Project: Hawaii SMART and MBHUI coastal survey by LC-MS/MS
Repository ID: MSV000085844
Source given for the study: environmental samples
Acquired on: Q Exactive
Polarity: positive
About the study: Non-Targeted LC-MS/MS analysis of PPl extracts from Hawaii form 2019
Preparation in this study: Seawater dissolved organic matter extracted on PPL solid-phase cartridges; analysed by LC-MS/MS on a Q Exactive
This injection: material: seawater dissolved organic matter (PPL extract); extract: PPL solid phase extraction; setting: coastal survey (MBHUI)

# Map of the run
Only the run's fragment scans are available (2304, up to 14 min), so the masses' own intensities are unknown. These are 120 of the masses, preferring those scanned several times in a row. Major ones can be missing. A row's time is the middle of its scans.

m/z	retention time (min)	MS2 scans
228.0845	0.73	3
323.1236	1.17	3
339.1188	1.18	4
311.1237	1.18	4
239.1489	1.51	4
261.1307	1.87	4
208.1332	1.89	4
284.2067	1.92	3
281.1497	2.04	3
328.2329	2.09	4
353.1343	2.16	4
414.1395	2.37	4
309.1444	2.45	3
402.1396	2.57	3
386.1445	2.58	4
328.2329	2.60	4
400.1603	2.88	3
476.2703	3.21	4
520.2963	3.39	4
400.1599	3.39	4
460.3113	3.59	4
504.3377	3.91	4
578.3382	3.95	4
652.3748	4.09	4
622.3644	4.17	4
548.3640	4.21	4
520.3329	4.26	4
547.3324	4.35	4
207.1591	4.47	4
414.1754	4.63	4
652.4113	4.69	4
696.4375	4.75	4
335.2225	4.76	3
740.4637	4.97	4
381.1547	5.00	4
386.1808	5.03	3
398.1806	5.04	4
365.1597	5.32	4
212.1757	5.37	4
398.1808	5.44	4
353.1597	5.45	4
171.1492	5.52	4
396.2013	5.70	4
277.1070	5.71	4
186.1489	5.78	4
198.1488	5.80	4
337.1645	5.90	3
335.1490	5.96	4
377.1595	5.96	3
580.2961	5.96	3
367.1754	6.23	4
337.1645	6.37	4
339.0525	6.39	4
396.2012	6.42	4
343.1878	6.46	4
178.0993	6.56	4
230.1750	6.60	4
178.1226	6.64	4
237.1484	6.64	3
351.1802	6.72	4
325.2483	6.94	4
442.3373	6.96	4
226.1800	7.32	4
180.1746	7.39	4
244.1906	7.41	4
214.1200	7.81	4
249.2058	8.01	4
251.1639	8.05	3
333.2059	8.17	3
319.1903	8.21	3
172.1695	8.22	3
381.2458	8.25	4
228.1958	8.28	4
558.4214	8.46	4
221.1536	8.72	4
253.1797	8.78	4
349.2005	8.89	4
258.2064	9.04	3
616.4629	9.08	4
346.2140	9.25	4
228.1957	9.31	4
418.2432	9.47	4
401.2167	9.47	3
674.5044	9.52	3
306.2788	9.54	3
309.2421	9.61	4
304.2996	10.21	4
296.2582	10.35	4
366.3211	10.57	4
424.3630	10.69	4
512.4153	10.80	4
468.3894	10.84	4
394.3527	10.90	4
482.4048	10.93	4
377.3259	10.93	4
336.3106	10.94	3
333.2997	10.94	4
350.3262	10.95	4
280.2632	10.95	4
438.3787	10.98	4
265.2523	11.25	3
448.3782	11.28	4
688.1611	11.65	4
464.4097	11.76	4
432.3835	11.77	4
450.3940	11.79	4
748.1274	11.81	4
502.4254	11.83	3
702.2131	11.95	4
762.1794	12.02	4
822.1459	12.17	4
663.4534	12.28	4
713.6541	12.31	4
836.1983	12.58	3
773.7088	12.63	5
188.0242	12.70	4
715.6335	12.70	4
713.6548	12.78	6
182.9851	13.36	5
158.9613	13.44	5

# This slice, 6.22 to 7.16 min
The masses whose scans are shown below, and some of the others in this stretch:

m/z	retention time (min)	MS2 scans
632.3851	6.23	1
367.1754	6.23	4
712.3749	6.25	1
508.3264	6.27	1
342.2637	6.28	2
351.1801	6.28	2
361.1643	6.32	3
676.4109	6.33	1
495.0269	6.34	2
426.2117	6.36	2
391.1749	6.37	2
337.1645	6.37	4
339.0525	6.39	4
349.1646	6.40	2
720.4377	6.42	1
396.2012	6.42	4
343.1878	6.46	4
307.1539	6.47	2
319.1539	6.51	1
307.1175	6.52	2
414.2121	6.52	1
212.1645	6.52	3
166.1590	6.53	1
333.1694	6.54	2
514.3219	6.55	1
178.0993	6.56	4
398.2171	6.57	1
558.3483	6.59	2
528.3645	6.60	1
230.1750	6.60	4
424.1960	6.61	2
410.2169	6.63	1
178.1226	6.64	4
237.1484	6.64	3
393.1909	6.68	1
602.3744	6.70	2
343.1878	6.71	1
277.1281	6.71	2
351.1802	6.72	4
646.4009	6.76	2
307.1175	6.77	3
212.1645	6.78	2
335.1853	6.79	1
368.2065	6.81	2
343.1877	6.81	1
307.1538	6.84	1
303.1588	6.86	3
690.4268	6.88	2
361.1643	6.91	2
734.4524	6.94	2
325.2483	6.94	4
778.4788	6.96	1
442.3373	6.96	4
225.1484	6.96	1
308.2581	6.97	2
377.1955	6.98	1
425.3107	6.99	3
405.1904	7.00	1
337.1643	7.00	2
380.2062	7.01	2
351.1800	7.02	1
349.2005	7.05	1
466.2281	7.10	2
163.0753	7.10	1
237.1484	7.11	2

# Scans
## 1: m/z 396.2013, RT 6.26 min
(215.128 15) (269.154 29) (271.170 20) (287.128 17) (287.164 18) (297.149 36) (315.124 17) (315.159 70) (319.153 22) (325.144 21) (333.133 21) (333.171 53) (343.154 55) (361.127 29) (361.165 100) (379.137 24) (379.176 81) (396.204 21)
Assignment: Likely formula C20H26O7 ([M+NH4]+, ion C20H30NO7+).
Annotated peaks: m/z 396.204 C20H30NO7+ (precursor); m/z 379.176 C20H27O7+ (NH3 lost); m/z 361.165 C20H25O6+ (H2O + NH3 lost); m/z 343.154 C20H23O5+ (2 H2O + NH3 lost); m/z 333.171 C19H25O5+ (CH5NO2 lost); m/z 325.144 C20H21O4+; m/z 315.159 C19H23O4+; m/z 315.124 C18H19O5+; m/z 297.149 C19H21O3+; m/z 287.164 C18H23O3+ (C2H7NO4 lost); m/z 287.128 C17H19O4+; m/z 271.170 C18H23O2+ (C2H7NO5 lost); m/z 269.154 C18H21O2+; m/z 215.128 C11H19O4+ (C9H11NO3 lost)

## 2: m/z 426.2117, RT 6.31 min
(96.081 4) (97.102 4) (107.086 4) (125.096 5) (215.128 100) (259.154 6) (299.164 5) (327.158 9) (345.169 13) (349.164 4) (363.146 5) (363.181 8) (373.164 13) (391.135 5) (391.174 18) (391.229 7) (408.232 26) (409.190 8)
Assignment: Likely formula C21H28O8 ([M+NH4]+, ion C21H32NO8+).
Annotated peaks: m/z 363.181 C20H27O6+ (CH5NO2 lost); m/z 363.146 C19H23O7+; m/z 215.128 C11H19O4+; m/z 125.096 C8H13O+; m/z 107.086 C8H11+; m/z 97.102 C7H13+

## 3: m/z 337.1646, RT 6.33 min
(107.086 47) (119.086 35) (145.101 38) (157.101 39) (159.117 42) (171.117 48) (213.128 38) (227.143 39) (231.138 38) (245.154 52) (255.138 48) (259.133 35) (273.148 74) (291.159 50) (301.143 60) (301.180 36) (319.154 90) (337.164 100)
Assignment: Likely formula C18H24O6 ([M+H]+, ion C18H25O6+).
Annotated peaks: m/z 337.164 C18H25O6+ (precursor); m/z 319.154 C18H23O5+ (H2O lost); m/z 291.159 C17H23O4+ (CH2O2 lost); m/z 273.148 C17H21O3+ (CH2O2 + H2O lost); m/z 259.133 C16H19O3+ (C2H6O3 lost); m/z 255.138 C17H19O2+; m/z 245.154 C16H21O2+ (C2H4O4 lost); m/z 231.138 C15H19O2+ (C3H6O4 lost); m/z 227.143 C16H19O+ (C2H6O5 lost); m/z 213.128 C15H17O+ (C3H8O5 lost); m/z 171.117 C13H15+ (C5H10O6 lost); m/z 159.117 C12H15+ (C6H10O6 lost); m/z 157.101 C12H13+ (C6H12O6 lost); m/z 145.101 C11H13+ (C7H12O6 lost); m/z 119.086 C9H11+; m/z 107.086 C8H11+

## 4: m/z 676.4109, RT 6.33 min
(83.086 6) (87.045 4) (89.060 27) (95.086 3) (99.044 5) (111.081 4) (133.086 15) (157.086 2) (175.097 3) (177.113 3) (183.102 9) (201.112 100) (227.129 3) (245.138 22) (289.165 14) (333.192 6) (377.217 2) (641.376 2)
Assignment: Likely formula C30H58O15 ([M+NH4]+, ion C30H62NO15+).
Structure candidates for C30H58O15 [M+NH4]+, most likely first: 7% O=C(O)CCCCCCC(=O)OCCOCCOCCOCCOCCOCCOCCOCCOCCOCCOCCO (in silico); 4% O=C(CCCCCCC(=O)OCCOCCOCCOCCOCCOCCO)OCCOCCOCCOCCOCCO (in silico); 89% none of these
Annotated peaks: m/z 333.192 C16H29O7+; m/z 289.165 C14H25O6+; m/z 245.138 C12H21O5+; m/z 201.112 C10H17O4+; m/z 183.102 C10H15O3+; m/z 133.086 C6H13O3+; m/z 99.044 C5H7O2+; m/z 89.060 C4H9O2+; m/z 83.086 C6H11+

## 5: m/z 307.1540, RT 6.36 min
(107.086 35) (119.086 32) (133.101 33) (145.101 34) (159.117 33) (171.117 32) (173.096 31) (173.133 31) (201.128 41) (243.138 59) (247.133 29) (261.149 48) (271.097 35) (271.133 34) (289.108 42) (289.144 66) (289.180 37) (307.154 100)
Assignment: Composition C17H23O5+; not identified further.
Annotated peaks: m/z 307.154 C17H23O5+ (precursor); m/z 289.144 C17H21O4+ (H2O lost); m/z 271.133 C17H19O3+ (2 H2O lost); m/z 261.149 C16H21O3+ (CH2O2 lost); m/z 243.138 C16H19O2+ (CH2O2 + H2O lost); m/z 201.128 C14H17O+ (C3H6O4 lost); m/z 173.133 C13H17+ (C4H6O5 lost); m/z 173.096 C12H13O+ (C5H10O4 lost); m/z 171.117 C13H15+ (C4H8O5 lost); m/z 159.117 C12H15+ (C5H8O5 lost); m/z 145.101 C11H13+ (C6H10O5 lost); m/z 133.101 C10H13+ (C7H10O5 lost); m/z 119.086 C9H11+ (C8H12O5 lost); m/z 107.086 C8H11+

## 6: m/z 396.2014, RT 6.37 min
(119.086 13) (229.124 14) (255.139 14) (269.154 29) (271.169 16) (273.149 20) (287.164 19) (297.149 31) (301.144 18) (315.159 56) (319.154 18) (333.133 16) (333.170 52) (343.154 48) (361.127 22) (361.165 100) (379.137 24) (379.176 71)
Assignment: Likely formula C20H26O7 ([M+NH4]+, ion C20H30NO7+).
Annotated peaks: m/z 379.176 C20H27O7+ (NH3 lost); m/z 361.165 C20H25O6+ (H2O + NH3 lost); m/z 343.154 C20H23O5+ (2 H2O + NH3 lost); m/z 333.170 C19H25O5+ (CH5NO2 lost); m/z 315.159 C19H23O4+; m/z 301.144 C18H21O4+; m/z 297.149 C19H21O3+; m/z 287.164 C18H23O3+ (C2H7NO4 lost); m/z 273.149 C17H21O3+ (C3H9NO4 lost); m/z 271.169 C18H23O2+ (C2H7NO5 lost); m/z 269.154 C18H21O2+; m/z 255.139 C17H19O2+; m/z 229.124 C15H17O2+ (C5H13NO5 lost); m/z 119.086 C9H11+

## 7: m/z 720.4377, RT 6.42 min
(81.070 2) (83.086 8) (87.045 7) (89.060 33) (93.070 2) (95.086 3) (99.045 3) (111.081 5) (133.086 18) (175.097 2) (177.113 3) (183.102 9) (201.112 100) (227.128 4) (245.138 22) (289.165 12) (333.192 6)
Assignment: Likely formula C32H62O16 ([M+NH4]+, ion C32H66NO16+).
Structure candidates for C32H62O16 [M+NH4]+, most likely first: 8% O=C(CCCCCCC(=O)OCCOCCOCCOCCOCCOCCO)OCCOCCOCCOCCOCCOCCO (in silico); 8% O=C(O)CCCCCCC(=O)OCCOCCOCCOCCOCCOCCOCCOCCOCCOCCOCCOCCO (in silico); 84% none of these
Annotated peaks: m/z 333.192 C16H29O7+; m/z 289.165 C14H25O6+; m/z 227.128 C12H19O4+; m/z 201.112 C10H17O4+; m/z 183.102 C10H15O3+; m/z 133.086 C6H13O3+; m/z 111.081 C7H11O+; m/z 89.060 C4H9O2+; m/z 87.045 C4H7O2+; m/z 83.086 C6H11+

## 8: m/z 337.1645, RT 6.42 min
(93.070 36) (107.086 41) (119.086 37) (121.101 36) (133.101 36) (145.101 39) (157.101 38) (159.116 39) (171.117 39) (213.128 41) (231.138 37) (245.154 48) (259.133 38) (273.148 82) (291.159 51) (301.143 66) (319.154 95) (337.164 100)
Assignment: Likely formula C18H24O6 ([M+H]+, ion C18H25O6+).
Annotated peaks: m/z 337.164 C18H25O6+ (precursor); m/z 319.154 C18H23O5+ (H2O lost); m/z 291.159 C17H23O4+ (CH2O2 lost); m/z 273.148 C17H21O3+ (CH2O2 + H2O lost); m/z 245.154 C16H21O2+ (C2H4O4 lost); m/z 231.138 C15H19O2+ (C3H6O4 lost); m/z 213.128 C15H17O+ (C3H8O5 lost); m/z 171.117 C13H15+ (C5H10O6 lost); m/z 159.116 C12H15+ (C6H10O6 lost); m/z 157.101 C12H13+ (C6H12O6 lost); m/z 145.101 C11H13+ (C7H12O6 lost); m/z 133.101 C10H13+; m/z 121.101 C9H13+; m/z 119.086 C9H11+; m/z 107.086 C8H11+; m/z 93.070 C7H9+

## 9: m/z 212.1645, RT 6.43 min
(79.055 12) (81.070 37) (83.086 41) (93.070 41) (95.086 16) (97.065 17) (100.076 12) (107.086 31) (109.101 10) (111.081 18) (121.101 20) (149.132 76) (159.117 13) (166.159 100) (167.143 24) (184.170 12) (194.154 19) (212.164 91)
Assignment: Composition C12H22NO2+; not identified further.
Annotated peaks: m/z 212.164 C12H22NO2+ (precursor); m/z 194.154 C12H20NO+ (H2O lost); m/z 184.170 C11H22NO+ (CO lost); m/z 167.143 C11H19O+ (CH3NO lost); m/z 166.159 C11H20N+ (CH2O2 lost); m/z 159.117 C12H15+ (2 H2O + NH3 lost); m/z 149.132 C11H17+ (CH5NO2 lost); m/z 121.101 C9H13+ (C3H9NO2 lost); m/z 111.081 C7H11O+ (C5H11NO lost); m/z 109.101 C8H13+ (C4H9NO2 lost); m/z 107.086 C8H11+ (C4H11NO2 lost); m/z 100.076 C5H10NO+ (C7H12O lost); m/z 97.065 C6H9O+ (C6H13NO lost); m/z 95.086 C7H11+ (C5H11NO2 lost); m/z 93.070 C7H9+ (C5H13NO2 lost); m/z 83.086 C6H11+ (C6H11NO2 lost); m/z 81.070 C6H9+ (C6H13NO2 lost); m/z 79.055 C6H7+ (C6H15NO2 lost)

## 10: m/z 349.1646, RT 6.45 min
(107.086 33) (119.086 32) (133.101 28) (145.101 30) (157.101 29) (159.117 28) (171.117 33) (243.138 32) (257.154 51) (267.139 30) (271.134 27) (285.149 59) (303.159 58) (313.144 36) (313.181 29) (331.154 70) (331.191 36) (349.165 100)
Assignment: Composition C19H25O6+; not identified further.
Annotated peaks: m/z 349.165 C19H25O6+ (precursor); m/z 331.154 C19H23O5+ (H2O lost); m/z 313.144 C19H21O4+ (2 H2O lost); m/z 303.159 C18H23O4+ (CH2O2 lost); m/z 285.149 C18H21O3+ (CH2O2 + H2O lost); m/z 271.134 C17H19O3+ (C2H6O3 lost); m/z 267.139 C18H19O2+; m/z 257.154 C17H21O2+ (C2H4O4 lost); m/z 243.138 C16H19O2+ (C3H6O4 lost); m/z 171.117 C13H15+ (C6H10O6 lost); m/z 159.117 C12H15+ (C7H10O6 lost); m/z 157.101 C12H13+ (C7H12O6 lost); m/z 145.101 C11H13+; m/z 133.101 C10H13+; m/z 119.086 C9H11+; m/z 107.086 C8H11+

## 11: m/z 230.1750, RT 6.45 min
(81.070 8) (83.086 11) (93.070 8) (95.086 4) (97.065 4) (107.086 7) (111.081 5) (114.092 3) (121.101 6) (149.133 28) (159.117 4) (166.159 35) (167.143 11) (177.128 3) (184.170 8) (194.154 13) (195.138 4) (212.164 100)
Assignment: Likely formula C12H23NO3 ([M+H]+, ion C12H24NO3+).
Structure candidates for C12H23NO3 [M+H]+, most likely first: 21% 12-amino-12-oxododecanoic acid, NC(=O)CCCCCCCCCCC(=O)O (in silico); 79% none of these
Annotated peaks: m/z 212.164 C12H22NO2+ (H2O lost); m/z 195.138 C12H19O2+ (H2O + NH3 lost); m/z 194.154 C12H20NO+ (2 H2O lost); m/z 184.170 C11H22NO+ (CH2O2 lost); m/z 167.143 C11H19O+ (CH5NO2 lost); m/z 166.159 C11H20N+ (CH2O2 + H2O lost); m/z 159.117 C12H15+; m/z 149.133 C11H17+; m/z 121.101 C9H13+; m/z 111.081 C7H11O+ (C5H13NO2 lost); m/z 107.086 C8H11+; m/z 95.086 C7H11+ (C5H13NO3 lost); m/z 93.070 C7H9+; m/z 83.086 C6H11+ (C6H13NO3 lost); m/z 81.070 C6H9+ (C6H15NO3 lost)

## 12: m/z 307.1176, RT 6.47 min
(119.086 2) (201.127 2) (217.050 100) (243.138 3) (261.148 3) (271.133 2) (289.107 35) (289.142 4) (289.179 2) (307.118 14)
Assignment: Likely formula C16H18O6 ([M+H]+, ion C16H19O6+).
Annotated peaks: m/z 307.118 C16H19O6+ (precursor); m/z 289.107 C16H17O5+ (H2O lost); m/z 217.050 C12H9O4+ (C4H10O2 lost)

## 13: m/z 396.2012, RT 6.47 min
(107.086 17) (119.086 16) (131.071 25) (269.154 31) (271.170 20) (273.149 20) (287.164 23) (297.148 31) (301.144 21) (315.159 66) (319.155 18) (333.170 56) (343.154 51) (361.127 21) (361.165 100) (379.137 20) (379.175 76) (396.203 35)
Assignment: Likely formula C20H26O7 ([M+NH4]+, ion C20H30NO7+).
Annotated peaks: m/z 396.203 C20H30NO7+ (precursor); m/z 379.175 C20H27O7+ (NH3 lost); m/z 361.165 C20H25O6+ (H2O + NH3 lost); m/z 343.154 C20H23O5+ (2 H2O + NH3 lost); m/z 333.170 C19H25O5+ (CH5NO2 lost); m/z 319.155 C18H23O5+ (C2H7NO2 lost); m/z 315.159 C19H23O4+; m/z 301.144 C18H21O4+; m/z 273.149 C17H21O3+ (C3H9NO4 lost); m/z 271.170 C18H23O2+ (C2H7NO5 lost); m/z 269.154 C18H21O2+; m/z 131.071 C6H11O3+; m/z 119.086 C9H11+; m/z 107.086 C8H11+

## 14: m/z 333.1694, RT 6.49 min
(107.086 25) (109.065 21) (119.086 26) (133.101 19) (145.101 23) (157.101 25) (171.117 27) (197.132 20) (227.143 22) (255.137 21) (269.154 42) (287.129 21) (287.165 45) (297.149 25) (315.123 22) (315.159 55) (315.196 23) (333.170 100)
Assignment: Composition C19H25O5+; not identified further.
Annotated peaks: m/z 333.170 C19H25O5+ (precursor); m/z 315.159 C19H23O4+ (H2O lost); m/z 297.149 C19H21O3+ (2 H2O lost); m/z 287.165 C18H23O3+ (CH2O2 lost); m/z 287.129 C17H19O4+ (C2H6O lost); m/z 269.154 C18H21O2+ (CH2O2 + H2O lost); m/z 227.143 C16H19O+ (C3H6O4 lost); m/z 197.132 C15H17+ (C4H8O5 lost); m/z 171.117 C13H15+ (C6H10O5 lost); m/z 157.101 C12H13+ (C7H12O5 lost); m/z 145.101 C11H13+ (C8H12O5 lost); m/z 133.101 C10H13+; m/z 119.086 C9H11+; m/z 109.065 C7H9O+; m/z 107.086 C8H11+

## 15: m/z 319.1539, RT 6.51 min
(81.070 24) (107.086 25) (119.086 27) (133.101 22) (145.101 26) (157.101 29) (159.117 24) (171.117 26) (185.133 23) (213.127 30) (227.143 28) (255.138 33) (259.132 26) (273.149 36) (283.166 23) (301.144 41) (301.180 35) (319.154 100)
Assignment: Composition C18H23O5+; not identified further.
Annotated peaks: m/z 319.154 C18H23O5+ (precursor); m/z 301.144 C18H21O4+ (H2O lost); m/z 273.149 C17H21O3+ (CH2O2 lost); m/z 213.127 C15H17O+ (C3H6O4 lost); m/z 185.133 C14H17+ (C4H6O5 lost); m/z 171.117 C13H15+ (C5H8O5 lost); m/z 159.117 C12H15+ (C6H8O5 lost); m/z 157.101 C12H13+ (C6H10O5 lost); m/z 145.101 C11H13+ (C7H10O5 lost); m/z 133.101 C10H13+ (C8H10O5 lost); m/z 119.086 C9H11+; m/z 107.086 C8H11+; m/z 81.070 C6H9+

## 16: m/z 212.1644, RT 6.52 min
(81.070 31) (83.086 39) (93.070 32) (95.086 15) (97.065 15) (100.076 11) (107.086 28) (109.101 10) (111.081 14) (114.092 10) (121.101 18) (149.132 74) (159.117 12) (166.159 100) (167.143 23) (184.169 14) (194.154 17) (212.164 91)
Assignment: Elutes with scan 11, and the two masses fit one molecule, C12H23NO3, as [M+H]+ there and [M+H-H2O]+ here. So this ion is probably C12H22NO2+.
Structure candidates, most likely first: 16% azacyclotridecane-2,13-dione, O=C1CCCCCCCCCCC(=O)N1 as [M+H]+; 9% 12-amino-12-oxododecanoic acid, NC(=O)CCCCCCCCCCC(=O)O as [M+H-H2O]+ (in silico); 75% none of these
Annotated peaks: m/z 212.164 C12H22NO2+ (precursor); m/z 194.154 C12H20NO+ (H2O lost); m/z 184.169 C11H22NO+ (CO lost); m/z 167.143 C11H19O+ (CH3NO lost); m/z 166.159 C11H20N+ (CH2O2 lost); m/z 159.117 C12H15+ (2 H2O + NH3 lost); m/z 149.132 C11H17+ (CH5NO2 lost); m/z 121.101 C9H13+ (C3H9NO2 lost); m/z 114.092 C6H12NO+ (C6H10O lost); m/z 111.081 C7H11O+ (C5H11NO lost); m/z 109.101 C8H13+ (C4H9NO2 lost); m/z 107.086 C8H11+ (C4H11NO2 lost); m/z 100.076 C5H10NO+ (C7H12O lost); m/z 97.065 C6H9O+ (C6H13NO lost); m/z 95.086 C7H11+ (C5H11NO2 lost); m/z 93.070 C7H9+ (C5H13NO2 lost); m/z 83.086 C6H11+ (C6H11NO2 lost); m/z 81.070 C6H9+ (C6H13NO2 lost)

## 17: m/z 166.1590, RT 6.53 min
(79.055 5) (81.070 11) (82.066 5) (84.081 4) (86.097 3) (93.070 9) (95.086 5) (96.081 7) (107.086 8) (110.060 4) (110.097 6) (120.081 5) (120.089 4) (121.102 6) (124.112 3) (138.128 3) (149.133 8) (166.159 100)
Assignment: Composition C11H20N+; not identified further. May be an in-source fragment.
Annotated peaks: m/z 166.159 C11H20N+ (precursor); m/z 149.133 C11H17+ (NH3 lost); m/z 138.128 C9H16N+ (C2H4 lost); m/z 124.112 C8H14N+ (C3H6 lost); m/z 121.102 C9H13+ (C2H7N lost); m/z 110.097 C7H12N+ (C4H8 lost); m/z 107.086 C8H11+ (C3H9N lost); m/z 96.081 C6H10N+ (C5H10 lost); m/z 95.086 C7H11+ (C4H9N lost); m/z 93.070 C7H9+ (C4H11N lost); m/z 86.097 C5H12N+ (C6H8 lost); m/z 84.081 C5H10N+ (C6H10 lost); m/z 82.066 C5H8N+ (C6H12 lost); m/z 81.070 C6H9+ (C5H11N lost); m/z 79.055 C6H7+ (C5H13N lost)

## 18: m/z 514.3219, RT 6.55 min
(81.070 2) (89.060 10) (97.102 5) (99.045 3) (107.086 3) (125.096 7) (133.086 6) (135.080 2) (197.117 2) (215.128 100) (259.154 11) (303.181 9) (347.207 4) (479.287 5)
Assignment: Likely formula C23H44O11 ([M+NH4]+, ion C23H48NO11+).
Annotated peaks: m/z 479.287 C23H43O10+ (H2O + NH3 lost); m/z 215.128 C11H19O4+; m/z 133.086 C6H13O3+; m/z 125.096 C8H13O+; m/z 97.102 C7H13+; m/z 89.060 C4H9O2+

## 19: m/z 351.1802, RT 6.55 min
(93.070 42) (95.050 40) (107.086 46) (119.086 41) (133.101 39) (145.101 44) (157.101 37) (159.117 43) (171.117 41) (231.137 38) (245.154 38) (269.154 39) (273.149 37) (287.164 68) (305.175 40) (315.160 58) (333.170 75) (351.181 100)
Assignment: Composition C19H27O6+; not identified further.
Annotated peaks: m/z 351.181 C19H27O6+ (precursor); m/z 333.170 C19H25O5+ (H2O lost); m/z 315.160 C19H23O4+ (2 H2O lost); m/z 305.175 C18H25O4+ (CH2O2 lost); m/z 287.164 C18H23O3+ (CH2O2 + H2O lost); m/z 273.149 C17H21O3+ (C2H6O3 lost); m/z 269.154 C18H21O2+; m/z 245.154 C16H21O2+ (C3H6O4 lost); m/z 171.117 C13H15+ (C6H12O6 lost); m/z 159.117 C12H15+ (C7H12O6 lost); m/z 157.101 C12H13+ (C7H14O6 lost); m/z 145.101 C11H13+; m/z 133.101 C10H13+; m/z 119.086 C9H11+; m/z 107.086 C8H11+; m/z 95.050 C6H7O+; m/z 93.070 C7H9+

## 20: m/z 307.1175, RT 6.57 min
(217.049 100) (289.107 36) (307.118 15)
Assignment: Likely formula C16H18O6 ([M+H]+, ion C16H19O6+).
Annotated peaks: m/z 307.118 C16H19O6+ (precursor); m/z 217.049 C12H9O4+ (C4H10O2 lost)

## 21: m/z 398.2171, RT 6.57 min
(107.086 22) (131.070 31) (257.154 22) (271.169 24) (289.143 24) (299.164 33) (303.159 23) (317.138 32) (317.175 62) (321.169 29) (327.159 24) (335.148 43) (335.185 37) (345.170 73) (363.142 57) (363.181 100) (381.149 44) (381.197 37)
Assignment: Likely formula C20H28O7 ([M+NH4]+, ion C20H32NO7+).
Annotated peaks: m/z 363.181 C20H27O6+ (H2O + NH3 lost); m/z 345.170 C20H25O5+ (2 H2O + NH3 lost); m/z 335.185 C19H27O5+ (CH5NO2 lost); m/z 327.159 C20H23O4+; m/z 271.169 C18H23O2+; m/z 257.154 C17H21O2+; m/z 131.070 C6H11O3+; m/z 107.086 C8H11+

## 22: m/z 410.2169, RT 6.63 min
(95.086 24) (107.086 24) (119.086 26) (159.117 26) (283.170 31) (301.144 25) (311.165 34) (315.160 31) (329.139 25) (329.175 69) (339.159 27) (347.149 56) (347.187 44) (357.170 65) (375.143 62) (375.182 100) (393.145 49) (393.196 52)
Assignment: Likely formula C21H28O7 ([M+NH4]+, ion C21H32NO7+).
Annotated peaks: m/z 375.182 C21H27O6+ (H2O + NH3 lost); m/z 357.170 C21H25O5+ (2 H2O + NH3 lost); m/z 347.187 C20H27O5+ (CH5NO2 lost); m/z 339.159 C21H23O4+; m/z 329.175 C20H25O4+; m/z 329.139 C19H21O5+; m/z 315.160 C19H23O4+; m/z 311.165 C20H23O3+; m/z 301.144 C18H21O4+; m/z 283.170 C19H23O2+; m/z 159.117 C12H15+; m/z 119.086 C9H11+; m/z 107.086 C8H11+; m/z 95.086 C7H11+

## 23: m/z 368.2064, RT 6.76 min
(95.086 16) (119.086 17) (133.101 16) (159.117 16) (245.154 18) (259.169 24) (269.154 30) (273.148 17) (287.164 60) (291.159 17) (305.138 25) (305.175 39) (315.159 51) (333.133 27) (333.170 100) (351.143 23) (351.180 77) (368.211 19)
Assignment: Likely formula C19H26O6 ([M+NH4]+, ion C19H30NO6+).
Annotated peaks: m/z 368.211 C19H30NO6+ (precursor); m/z 333.170 C19H25O5+ (H2O + NH3 lost); m/z 315.159 C19H23O4+ (2 H2O + NH3 lost); m/z 305.175 C18H25O4+ (CH5NO2 lost); m/z 287.164 C18H23O3+; m/z 269.154 C18H21O2+; m/z 245.154 C16H21O2+ (C3H9NO4 lost); m/z 159.117 C12H15+; m/z 133.101 C10H13+; m/z 119.086 C9H11+; m/z 95.086 C7H11+

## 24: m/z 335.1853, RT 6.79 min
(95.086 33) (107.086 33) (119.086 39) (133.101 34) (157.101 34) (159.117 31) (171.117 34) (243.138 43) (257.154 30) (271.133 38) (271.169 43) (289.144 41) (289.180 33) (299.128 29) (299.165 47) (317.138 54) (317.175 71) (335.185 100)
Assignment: Composition C19H27O5+; not identified further.
Annotated peaks: m/z 335.185 C19H27O5+ (precursor); m/z 317.175 C19H25O4+ (H2O lost); m/z 299.165 C19H23O3+ (2 H2O lost); m/z 289.144 C17H21O4+ (C2H6O lost); m/z 271.169 C18H23O2+ (CH2O2 + H2O lost); m/z 271.133 C17H19O3+; m/z 257.154 C17H21O2+ (C2H6O3 lost); m/z 243.138 C16H19O2+ (C3H8O3 lost); m/z 171.117 C13H15+ (C6H12O5 lost); m/z 159.117 C12H15+ (C7H12O5 lost); m/z 157.101 C12H13+ (C7H14O5 lost); m/z 133.101 C10H13+; m/z 119.086 C9H11+; m/z 107.086 C8H11+; m/z 95.086 C7H11+

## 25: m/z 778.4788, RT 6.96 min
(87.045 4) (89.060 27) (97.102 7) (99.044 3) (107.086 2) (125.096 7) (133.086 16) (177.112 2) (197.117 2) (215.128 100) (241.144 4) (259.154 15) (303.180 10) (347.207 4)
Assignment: Likely formula C35H68O17 ([M+NH4]+, ion C35H72NO17+).
Structure candidates for C35H68O17 [M+NH4]+, most likely first: 22% O=C(O)CCCCCCCC(=O)OCCOCCOCCOCCOCCOCCOCCOCCOCCOCCOCCOCCOCCO (in silico); 78% none of these
Annotated peaks: m/z 303.180 C15H27O6+; m/z 259.154 C13H23O5+; m/z 215.128 C11H19O4+; m/z 133.086 C6H13O3+; m/z 125.096 C8H13O+; m/z 97.102 C7H13+; m/z 89.060 C4H9O2+; m/z 87.045 C4H7O2+

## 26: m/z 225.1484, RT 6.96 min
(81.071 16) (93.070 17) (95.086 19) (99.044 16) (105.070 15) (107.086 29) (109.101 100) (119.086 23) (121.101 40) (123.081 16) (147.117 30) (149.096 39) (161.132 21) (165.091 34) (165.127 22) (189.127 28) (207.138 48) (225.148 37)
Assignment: Likely formula C13H20O3 ([M+H]+, ion C13H21O3+).
Annotated peaks: m/z 225.148 C13H21O3+ (precursor); m/z 207.138 C13H19O2+ (H2O lost); m/z 189.127 C13H17O+ (2 H2O lost); m/z 165.127 C11H17O+ (C2H4O2 lost); m/z 165.091 C10H13O2+ (C3H8O lost); m/z 161.132 C12H17+ (CH2O2 + H2O lost); m/z 149.096 C10H13O+ (C3H8O2 lost); m/z 147.117 C11H15+ (C2H6O3 lost); m/z 123.081 C8H11O+ (C5H10O2 lost); m/z 121.101 C9H13+ (C4H8O3 lost); m/z 119.086 C9H11+ (C4H10O3 lost); m/z 109.101 C8H13+ (C5H8O3 lost); m/z 107.086 C8H11+ (C5H10O3 lost); m/z 105.070 C8H9+ (C5H12O3 lost); m/z 99.044 C5H7O2+ (C8H14O lost); m/z 95.086 C7H11+ (C6H10O3 lost); m/z 93.070 C7H9+ (C6H12O3 lost); m/z 81.071 C6H9+ (C7H12O3 lost)

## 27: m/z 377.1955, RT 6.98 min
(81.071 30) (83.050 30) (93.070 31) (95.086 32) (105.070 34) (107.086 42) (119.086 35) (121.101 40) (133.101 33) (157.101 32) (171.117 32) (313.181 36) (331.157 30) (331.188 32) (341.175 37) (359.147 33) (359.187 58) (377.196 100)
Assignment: Likely formula C21H28O6 ([M+H]+, ion C21H29O6+).
Structure candidates for C21H28O6 [M+H]+, most likely first: 6% picrasin B, COC1=C(C)C2CC(=O)OC3CC4C(C)CC(O)C(=O)C4(C)C(C1=O)C32C; 4% COC1=CC(C)C2CC3OC(=O)CC4C(C)C(=O)C(O)C(C2(C)C1=O)C34C; 90% none of these
Annotated peaks: m/z 377.196 C21H29O6+ (precursor); m/z 359.187 C21H27O5+ (H2O lost); m/z 341.175 C21H25O4+ (2 H2O lost); m/z 313.181 C20H25O3+ (CH2O2 + H2O lost); m/z 171.117 C13H15+; m/z 157.101 C12H13+; m/z 133.101 C10H13+; m/z 121.101 C9H13+; m/z 119.086 C9H11+; m/z 107.086 C8H11+; m/z 105.070 C8H9+; m/z 95.086 C7H11+; m/z 93.070 C7H9+; m/z 83.050 C5H7O+; m/z 81.071 C6H9+

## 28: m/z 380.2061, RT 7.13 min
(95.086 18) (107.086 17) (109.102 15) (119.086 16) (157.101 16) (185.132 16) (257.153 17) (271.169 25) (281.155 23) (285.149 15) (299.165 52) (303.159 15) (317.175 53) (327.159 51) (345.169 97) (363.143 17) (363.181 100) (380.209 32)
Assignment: Likely formula C20H26O6 ([M+NH4]+, ion C20H30NO6+).
Annotated peaks: m/z 380.209 C20H30NO6+ (precursor); m/z 363.181 C20H27O6+ (NH3 lost); m/z 327.159 C20H23O4+ (2 H2O + NH3 lost); m/z 317.175 C19H25O4+ (CH5NO2 lost); m/z 303.159 C18H23O4+ (C2H7NO2 lost); m/z 299.165 C19H23O3+; m/z 285.149 C18H21O3+; m/z 281.155 C19H21O2+; m/z 271.169 C18H23O2+ (C2H7NO4 lost); m/z 157.101 C12H13+; m/z 119.086 C9H11+; m/z 109.102 C8H13+; m/z 107.086 C8H11+; m/z 95.086 C7H11+

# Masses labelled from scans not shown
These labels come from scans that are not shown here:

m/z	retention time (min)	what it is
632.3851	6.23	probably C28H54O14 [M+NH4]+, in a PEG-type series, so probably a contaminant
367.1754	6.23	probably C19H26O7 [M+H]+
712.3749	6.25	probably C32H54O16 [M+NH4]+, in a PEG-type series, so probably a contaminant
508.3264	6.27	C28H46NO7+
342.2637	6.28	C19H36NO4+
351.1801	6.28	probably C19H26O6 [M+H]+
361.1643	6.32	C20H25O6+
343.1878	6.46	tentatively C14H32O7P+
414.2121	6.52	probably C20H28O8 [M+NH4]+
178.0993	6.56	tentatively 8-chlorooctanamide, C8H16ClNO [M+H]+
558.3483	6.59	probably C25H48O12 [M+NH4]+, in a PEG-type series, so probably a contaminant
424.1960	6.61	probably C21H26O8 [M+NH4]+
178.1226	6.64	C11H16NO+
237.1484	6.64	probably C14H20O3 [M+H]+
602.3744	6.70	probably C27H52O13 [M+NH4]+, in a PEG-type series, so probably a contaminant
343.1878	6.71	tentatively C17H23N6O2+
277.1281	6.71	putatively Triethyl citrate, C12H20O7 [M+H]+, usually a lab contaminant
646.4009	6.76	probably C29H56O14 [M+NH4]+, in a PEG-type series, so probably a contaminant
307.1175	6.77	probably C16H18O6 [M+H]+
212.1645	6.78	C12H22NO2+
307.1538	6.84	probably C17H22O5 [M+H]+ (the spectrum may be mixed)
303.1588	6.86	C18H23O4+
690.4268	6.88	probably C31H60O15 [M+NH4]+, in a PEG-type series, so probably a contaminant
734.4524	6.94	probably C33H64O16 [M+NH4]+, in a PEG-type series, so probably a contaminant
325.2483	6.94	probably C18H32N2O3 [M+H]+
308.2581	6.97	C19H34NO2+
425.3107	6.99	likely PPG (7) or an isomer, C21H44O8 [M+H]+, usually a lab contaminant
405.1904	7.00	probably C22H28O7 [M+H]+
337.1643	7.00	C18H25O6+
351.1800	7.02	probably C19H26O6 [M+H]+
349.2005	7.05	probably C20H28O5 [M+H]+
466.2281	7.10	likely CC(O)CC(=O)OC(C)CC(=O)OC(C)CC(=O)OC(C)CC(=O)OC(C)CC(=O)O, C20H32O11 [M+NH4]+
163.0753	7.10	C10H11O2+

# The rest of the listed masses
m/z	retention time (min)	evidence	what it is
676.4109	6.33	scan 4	probably C30H58O15 [M+NH4]+, in a PEG-type series, so probably a contaminant
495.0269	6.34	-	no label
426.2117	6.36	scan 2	probably C21H28O8 [M+NH4]+
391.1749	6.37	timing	probably [M+H-H2O]+ of the molecule that gives 426.2117 (C21H28O8)
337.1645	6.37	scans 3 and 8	probably C18H24O6 [M+H]+
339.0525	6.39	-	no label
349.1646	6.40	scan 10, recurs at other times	C19H25O6+ (perhaps background, or a peak's tail)
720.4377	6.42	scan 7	probably C32H62O16 [M+NH4]+, in a PEG-type series, so probably a contaminant
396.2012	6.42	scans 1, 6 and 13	probably C20H26O7 [M+NH4]+
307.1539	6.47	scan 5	C17H23O5+
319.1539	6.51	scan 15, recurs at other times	C18H23O5+ (perhaps background, or a peak's tail)
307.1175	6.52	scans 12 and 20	probably C16H18O6 [M+H]+
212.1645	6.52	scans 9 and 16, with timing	probably [M+H-H2O]+ of the molecule that gives 230.1750 (C12H23NO3)
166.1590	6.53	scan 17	C11H20N+
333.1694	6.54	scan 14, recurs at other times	C19H25O5+ (perhaps background, or a peak's tail)
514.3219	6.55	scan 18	probably C23H44O11 [M+NH4]+, in a PEG-type series, so probably a contaminant
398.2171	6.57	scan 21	probably C20H28O7 [M+NH4]+
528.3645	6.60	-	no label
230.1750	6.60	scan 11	probably C12H23NO3 [M+H]+
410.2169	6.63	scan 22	probably C21H28O7 [M+NH4]+
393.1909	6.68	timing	probably [M+H]+ of the molecule that gives 410.2169 (C21H28O7)
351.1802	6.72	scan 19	C19H27O6+
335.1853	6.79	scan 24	C19H27O5+
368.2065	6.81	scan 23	probably C19H26O6 [M+NH4]+
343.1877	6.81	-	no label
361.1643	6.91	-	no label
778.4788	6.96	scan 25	probably C35H68O17 [M+NH4]+, in a PEG-type series, so probably a contaminant
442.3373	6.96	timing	probably [M+NH4]+ of the molecule that gives 425.3107 (likely PPG (7) or an isomer), usually a lab contaminant
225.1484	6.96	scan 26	probably C13H20O3 [M+H]+
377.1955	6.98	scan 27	probably C21H28O6 [M+H]+
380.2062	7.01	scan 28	probably C20H26O6 [M+NH4]+
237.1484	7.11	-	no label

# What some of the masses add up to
- At 6.36 min, 2 masses probably come from one molecule, C21H28O8: 426.2117 [M+NH4]+ and 391.1749 [M+H-H2O]+.
- At 6.60 min, 2 masses probably come from one molecule, C12H23NO3: 230.1750 [M+H]+ and 212.1645 [M+H-H2O]+.
- At 6.63 min, 2 masses probably come from one molecule, C21H28O7: 410.2169 [M+NH4]+ and 393.1909 [M+H]+.
- At 6.99 min, 2 masses probably come from one molecule, likely PPG (7) or an isomer (C21H44O8), usually a lab contaminant: 425.3107 [M+H]+ and 442.3373 [M+NH4]+.